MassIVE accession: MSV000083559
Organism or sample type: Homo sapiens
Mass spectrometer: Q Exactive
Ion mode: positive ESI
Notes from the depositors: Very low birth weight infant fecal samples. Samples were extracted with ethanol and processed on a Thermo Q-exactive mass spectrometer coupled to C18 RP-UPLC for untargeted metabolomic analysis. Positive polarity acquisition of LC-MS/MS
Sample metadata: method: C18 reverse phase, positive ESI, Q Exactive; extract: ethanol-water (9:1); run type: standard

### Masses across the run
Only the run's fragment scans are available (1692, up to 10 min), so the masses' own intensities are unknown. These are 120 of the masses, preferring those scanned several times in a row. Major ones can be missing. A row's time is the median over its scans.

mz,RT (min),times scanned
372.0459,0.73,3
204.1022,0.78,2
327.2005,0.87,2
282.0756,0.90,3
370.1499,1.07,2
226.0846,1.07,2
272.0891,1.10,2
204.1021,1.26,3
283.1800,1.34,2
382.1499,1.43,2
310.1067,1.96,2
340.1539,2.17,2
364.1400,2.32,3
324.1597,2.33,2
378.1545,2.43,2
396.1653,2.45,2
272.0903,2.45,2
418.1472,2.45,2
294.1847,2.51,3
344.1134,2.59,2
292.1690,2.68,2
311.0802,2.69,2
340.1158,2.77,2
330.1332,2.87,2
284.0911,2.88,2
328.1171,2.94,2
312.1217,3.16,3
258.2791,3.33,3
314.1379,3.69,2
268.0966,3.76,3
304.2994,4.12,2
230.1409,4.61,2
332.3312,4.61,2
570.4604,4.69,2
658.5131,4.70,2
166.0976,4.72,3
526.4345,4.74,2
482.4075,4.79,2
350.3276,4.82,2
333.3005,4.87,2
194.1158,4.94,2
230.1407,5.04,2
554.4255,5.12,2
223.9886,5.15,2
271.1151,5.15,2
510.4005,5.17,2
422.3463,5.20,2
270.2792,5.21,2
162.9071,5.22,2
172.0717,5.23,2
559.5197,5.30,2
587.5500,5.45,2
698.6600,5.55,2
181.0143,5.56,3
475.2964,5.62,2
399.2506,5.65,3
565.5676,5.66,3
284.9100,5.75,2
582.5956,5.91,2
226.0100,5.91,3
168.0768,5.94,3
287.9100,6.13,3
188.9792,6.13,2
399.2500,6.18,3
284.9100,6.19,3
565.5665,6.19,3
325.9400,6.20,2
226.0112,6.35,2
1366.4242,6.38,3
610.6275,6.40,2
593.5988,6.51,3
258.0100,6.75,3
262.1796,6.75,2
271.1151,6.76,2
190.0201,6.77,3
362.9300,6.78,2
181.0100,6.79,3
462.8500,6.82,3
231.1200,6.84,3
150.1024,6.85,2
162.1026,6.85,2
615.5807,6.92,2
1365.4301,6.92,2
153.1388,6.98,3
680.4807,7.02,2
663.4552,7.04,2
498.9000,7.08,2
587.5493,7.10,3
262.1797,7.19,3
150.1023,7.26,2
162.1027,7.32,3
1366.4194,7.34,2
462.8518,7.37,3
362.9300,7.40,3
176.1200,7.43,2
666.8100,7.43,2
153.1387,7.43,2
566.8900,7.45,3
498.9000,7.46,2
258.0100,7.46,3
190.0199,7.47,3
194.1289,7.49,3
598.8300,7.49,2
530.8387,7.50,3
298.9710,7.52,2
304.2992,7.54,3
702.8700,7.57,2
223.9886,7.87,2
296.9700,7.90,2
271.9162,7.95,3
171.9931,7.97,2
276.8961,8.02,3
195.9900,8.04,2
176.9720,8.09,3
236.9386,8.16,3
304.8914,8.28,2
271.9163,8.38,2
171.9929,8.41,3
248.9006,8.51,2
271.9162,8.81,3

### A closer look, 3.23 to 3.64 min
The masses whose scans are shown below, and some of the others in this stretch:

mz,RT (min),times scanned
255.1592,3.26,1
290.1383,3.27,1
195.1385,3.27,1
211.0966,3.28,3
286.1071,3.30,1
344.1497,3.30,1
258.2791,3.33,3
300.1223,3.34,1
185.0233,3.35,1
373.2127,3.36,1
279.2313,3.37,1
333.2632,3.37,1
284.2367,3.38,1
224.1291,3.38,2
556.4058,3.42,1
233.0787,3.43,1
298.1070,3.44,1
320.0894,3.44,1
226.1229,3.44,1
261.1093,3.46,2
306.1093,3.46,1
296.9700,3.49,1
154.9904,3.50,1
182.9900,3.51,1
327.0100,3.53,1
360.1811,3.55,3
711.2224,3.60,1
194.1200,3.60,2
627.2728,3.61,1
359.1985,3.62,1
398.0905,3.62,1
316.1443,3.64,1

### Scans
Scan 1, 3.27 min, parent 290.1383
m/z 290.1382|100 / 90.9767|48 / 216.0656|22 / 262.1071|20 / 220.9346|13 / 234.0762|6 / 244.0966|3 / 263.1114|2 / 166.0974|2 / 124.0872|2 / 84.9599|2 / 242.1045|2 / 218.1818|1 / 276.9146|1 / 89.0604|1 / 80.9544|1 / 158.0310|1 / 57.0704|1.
Likely formula C16H19NO4 ([M+H]+, ion C16H20NO4+).

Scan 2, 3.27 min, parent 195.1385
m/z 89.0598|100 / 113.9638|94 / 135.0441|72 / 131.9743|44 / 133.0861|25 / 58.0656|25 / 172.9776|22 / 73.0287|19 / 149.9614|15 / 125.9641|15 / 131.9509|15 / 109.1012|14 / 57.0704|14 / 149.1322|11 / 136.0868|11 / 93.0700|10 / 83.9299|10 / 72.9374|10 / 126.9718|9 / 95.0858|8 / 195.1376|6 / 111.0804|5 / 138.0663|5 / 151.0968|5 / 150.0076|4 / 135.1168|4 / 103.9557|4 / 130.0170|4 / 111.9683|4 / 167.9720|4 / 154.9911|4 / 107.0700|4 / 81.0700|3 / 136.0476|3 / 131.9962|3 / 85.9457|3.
Likely formula C12H18O2 ([M+H]+, ion C12H19O2+).

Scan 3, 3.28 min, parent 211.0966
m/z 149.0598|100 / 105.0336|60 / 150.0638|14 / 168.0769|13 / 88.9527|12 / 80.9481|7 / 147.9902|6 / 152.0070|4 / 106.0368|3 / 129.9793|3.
[M+H]+ of C11H14O4; best candidate, uncertain: 2-(2-Hydroxyethoxy)ethyl benzoate, O=C(OCCOCCO)c1ccccc1. Estimated probability 0.57. Class: Benzene and substituted derivatives.
Annotated peaks: m/z 105.0336 C7H5O+; m/z 149.0598 C9H9O2+ (loss of C2H6O2); m/z 168.0769 C9H12O3+•
Chance of each structure for C11H14O4 [M+H]+: 0.57 2-(2-Hydroxyethoxy)ethyl benzoate, O=C(OCCOCCO)c1ccccc1; 0.43 other

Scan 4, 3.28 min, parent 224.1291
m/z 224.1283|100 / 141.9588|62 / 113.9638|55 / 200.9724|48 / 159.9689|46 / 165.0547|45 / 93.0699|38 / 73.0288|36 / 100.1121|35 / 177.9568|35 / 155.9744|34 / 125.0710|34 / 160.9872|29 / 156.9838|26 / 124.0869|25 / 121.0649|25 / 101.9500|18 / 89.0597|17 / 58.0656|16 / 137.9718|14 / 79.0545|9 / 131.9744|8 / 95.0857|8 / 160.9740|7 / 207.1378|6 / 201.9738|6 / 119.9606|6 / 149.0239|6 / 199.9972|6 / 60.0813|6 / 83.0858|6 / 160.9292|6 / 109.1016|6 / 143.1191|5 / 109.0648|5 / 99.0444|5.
Best ion formula, uncertain: C12H18NO3+. A better scan would help confirm this. Some main peaks are unassigned, so the spectrum may be mixed.

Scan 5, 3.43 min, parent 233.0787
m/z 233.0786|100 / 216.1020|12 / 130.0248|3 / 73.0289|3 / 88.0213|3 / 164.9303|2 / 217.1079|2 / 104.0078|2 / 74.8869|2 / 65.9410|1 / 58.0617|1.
Best ion formula, uncertain: C11H14NaO4+. A better scan would help confirm this.

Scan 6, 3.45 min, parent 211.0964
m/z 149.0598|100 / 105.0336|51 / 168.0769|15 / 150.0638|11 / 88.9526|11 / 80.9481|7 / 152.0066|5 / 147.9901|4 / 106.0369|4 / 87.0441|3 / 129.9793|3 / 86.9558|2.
[M+H]+ of C11H14O4; best candidate, uncertain: 2-(2-Hydroxyethoxy)ethyl benzoate, O=C(OCCOCCO)c1ccccc1. Estimated probability 0.57. Class: Benzene and substituted derivatives.
Annotated peaks: m/z 105.0336 C7H5O+; m/z 149.0598 C9H9O2+ (loss of C2H6O2); m/z 168.0769 C9H12O3+•
Chance of each structure for C11H14O4 [M+H]+: 0.57 2-(2-Hydroxyethoxy)ethyl benzoate, O=C(OCCOCCO)c1ccccc1; 0.43 other

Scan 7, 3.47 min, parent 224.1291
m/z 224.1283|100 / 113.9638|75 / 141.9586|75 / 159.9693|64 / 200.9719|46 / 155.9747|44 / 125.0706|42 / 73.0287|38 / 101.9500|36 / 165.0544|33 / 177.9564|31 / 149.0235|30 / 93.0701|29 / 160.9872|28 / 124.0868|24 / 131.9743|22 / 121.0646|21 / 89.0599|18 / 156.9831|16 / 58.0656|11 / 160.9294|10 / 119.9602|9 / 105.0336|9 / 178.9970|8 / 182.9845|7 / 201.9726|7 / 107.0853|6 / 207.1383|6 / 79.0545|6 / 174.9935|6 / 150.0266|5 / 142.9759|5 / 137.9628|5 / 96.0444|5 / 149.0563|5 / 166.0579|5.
Best ion formula, uncertain: C12H18NO3+. A better scan would help confirm this. Some main peaks are unassigned, so the spectrum may be mixed.

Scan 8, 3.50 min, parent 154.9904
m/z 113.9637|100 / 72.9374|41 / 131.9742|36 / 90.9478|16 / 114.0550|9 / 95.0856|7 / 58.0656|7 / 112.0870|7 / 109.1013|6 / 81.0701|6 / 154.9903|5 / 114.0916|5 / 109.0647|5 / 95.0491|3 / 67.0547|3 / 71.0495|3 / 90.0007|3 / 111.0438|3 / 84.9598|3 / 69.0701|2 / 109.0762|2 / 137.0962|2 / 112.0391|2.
Probably not a sample metabolite as such: iron adduct ion, FeC4H7N2O+. Estimated probability 0.96.

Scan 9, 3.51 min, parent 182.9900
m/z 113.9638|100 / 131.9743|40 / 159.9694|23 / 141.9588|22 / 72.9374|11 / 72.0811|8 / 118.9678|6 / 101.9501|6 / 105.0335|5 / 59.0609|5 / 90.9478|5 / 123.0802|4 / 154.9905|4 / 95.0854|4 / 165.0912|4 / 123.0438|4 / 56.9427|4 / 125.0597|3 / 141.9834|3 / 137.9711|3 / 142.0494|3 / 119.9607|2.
Reads as inorganic or metal-containing ion. A better scan would help confirm this. Estimated probability 0.78.

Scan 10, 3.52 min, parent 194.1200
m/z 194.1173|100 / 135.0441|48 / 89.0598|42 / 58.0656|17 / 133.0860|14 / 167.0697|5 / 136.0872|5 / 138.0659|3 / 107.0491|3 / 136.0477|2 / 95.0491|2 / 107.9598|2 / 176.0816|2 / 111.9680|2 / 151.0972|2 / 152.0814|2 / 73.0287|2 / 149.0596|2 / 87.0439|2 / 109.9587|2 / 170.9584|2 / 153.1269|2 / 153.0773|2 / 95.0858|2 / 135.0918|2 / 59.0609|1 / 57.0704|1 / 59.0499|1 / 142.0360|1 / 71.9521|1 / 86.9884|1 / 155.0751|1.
Likely formula C11H15NO2 ([M+H]+, ion C11H16NO2+). Estimated probability 0.79.
Annotated peaks: m/z 58.0656 C3H8N+; m/z 95.0491 C6H7O+ (loss of C5H9NO); m/z 107.0491 C7H7O+ (loss of C4H9NO); m/z 135.0441 C8H7O2+ (loss of C3H9N); m/z 136.0872 C9H12O+•; m/z 194.1173 C11H16NO2+ precursor
Chance of each structure for C11H15NO2 [M+H]+: 0.20 Butyl 4-aminobenzoate, CCCCOC(=O)c1ccc(N)cc1; 0.04 pentyl pyridine-4-carboxylate, CCCCCOC(=O)c1ccncc1; 0.76 other

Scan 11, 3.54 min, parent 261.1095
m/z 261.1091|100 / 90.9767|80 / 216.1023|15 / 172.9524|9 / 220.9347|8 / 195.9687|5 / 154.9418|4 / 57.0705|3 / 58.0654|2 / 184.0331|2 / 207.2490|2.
Reads as inorganic or metal-containing ion. Estimated probability 0.80.

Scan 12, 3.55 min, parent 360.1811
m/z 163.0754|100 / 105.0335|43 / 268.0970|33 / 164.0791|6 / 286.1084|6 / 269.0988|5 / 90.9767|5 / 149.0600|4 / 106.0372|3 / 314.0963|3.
[M+NH4]+ of C20H22O5; best candidate, uncertain: Di(propylene glycol) dibenzoate, CC(COCC(C)OC(=O)c1ccccc1)OC(=O)c1ccccc1. Estimated probability 0.61. Class: Benzene and substituted derivatives.
Annotated peaks: m/z 105.0335 C7H5O+; m/z 163.0754 C10H11O2+; m/z 286.1084 C16H16NO4+ (loss of C4H10O)
Chance of each structure for C20H22O5 [M+NH4]+: 0.61 Di(propylene glycol) dibenzoate, CC(COCC(C)OC(=O)c1ccccc1)OC(=O)c1ccccc1; 0.14 2-(2-benzoyloxypropoxy)propyl benzoate, CC(COC(=O)c1ccccc1)OCC(C)OC(=O)c1ccccc1; 0.06 2-(1-benzoyloxypropan-2-yloxy)propyl benzoate, CC(COC(=O)c1ccccc1)OC(C)COC(=O)c1ccccc1; 0.04 3-(3-benzoyloxypropoxy)propyl benzoate, O=C(OCCCOCCCOC(=O)c1ccccc1)c1ccccc1; 0.15 other

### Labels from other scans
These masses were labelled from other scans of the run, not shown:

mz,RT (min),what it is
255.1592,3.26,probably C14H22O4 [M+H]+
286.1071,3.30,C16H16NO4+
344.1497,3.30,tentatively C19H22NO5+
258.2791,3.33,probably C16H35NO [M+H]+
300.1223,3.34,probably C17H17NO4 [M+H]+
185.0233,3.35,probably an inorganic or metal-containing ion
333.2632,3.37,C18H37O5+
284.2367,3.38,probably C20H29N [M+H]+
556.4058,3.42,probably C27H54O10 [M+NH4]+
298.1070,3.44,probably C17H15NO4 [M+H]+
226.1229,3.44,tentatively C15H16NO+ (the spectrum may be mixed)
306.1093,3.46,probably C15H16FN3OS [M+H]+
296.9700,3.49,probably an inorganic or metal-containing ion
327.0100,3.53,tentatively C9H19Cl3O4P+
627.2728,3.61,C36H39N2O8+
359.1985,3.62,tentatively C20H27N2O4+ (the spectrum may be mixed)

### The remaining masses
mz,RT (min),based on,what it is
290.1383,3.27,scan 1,probably C16H19NO4 [M+H]+
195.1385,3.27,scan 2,probably C12H18O2 [M+H]+
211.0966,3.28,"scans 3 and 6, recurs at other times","tentatively 2-(2-Hydroxyethoxy)ethyl benzoate, C11H14O4 [M+H]+, usually a lab contaminant (perhaps background, or a peak's tail)"
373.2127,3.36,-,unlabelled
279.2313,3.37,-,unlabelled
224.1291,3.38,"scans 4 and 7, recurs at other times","tentatively C12H18NO3+ (the spectrum may be mixed) (perhaps background, or a peak's tail)"
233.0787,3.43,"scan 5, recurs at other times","tentatively C11H14NaO4+ (perhaps background, or a peak's tail)"
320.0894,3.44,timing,probably [M+Na]+ of the molecule that gives 298.1070 (C17H15NO4)
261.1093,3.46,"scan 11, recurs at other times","probably an inorganic or metal-containing ion (perhaps background, or a peak's tail)"
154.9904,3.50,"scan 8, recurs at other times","probably an iron adduct ion (perhaps background, or a peak's tail)"
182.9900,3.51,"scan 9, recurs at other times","probably an inorganic or metal-containing ion (perhaps background, or a peak's tail)"
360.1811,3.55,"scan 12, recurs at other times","tentatively Di(propylene glycol) dibenzoate, C20H22O5 [M+NH4]+, usually a lab contaminant (perhaps background, or a peak's tail)"
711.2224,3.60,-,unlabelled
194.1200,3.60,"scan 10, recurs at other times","probably C11H15NO2 [M+H]+ (perhaps background, or a peak's tail)"
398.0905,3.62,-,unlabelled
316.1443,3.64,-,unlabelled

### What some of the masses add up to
- At 3.44 min, 2 masses probably come from one molecule, C17H15NO4: 298.1070 [M+H]+ and 320.0894 [M+Na]+.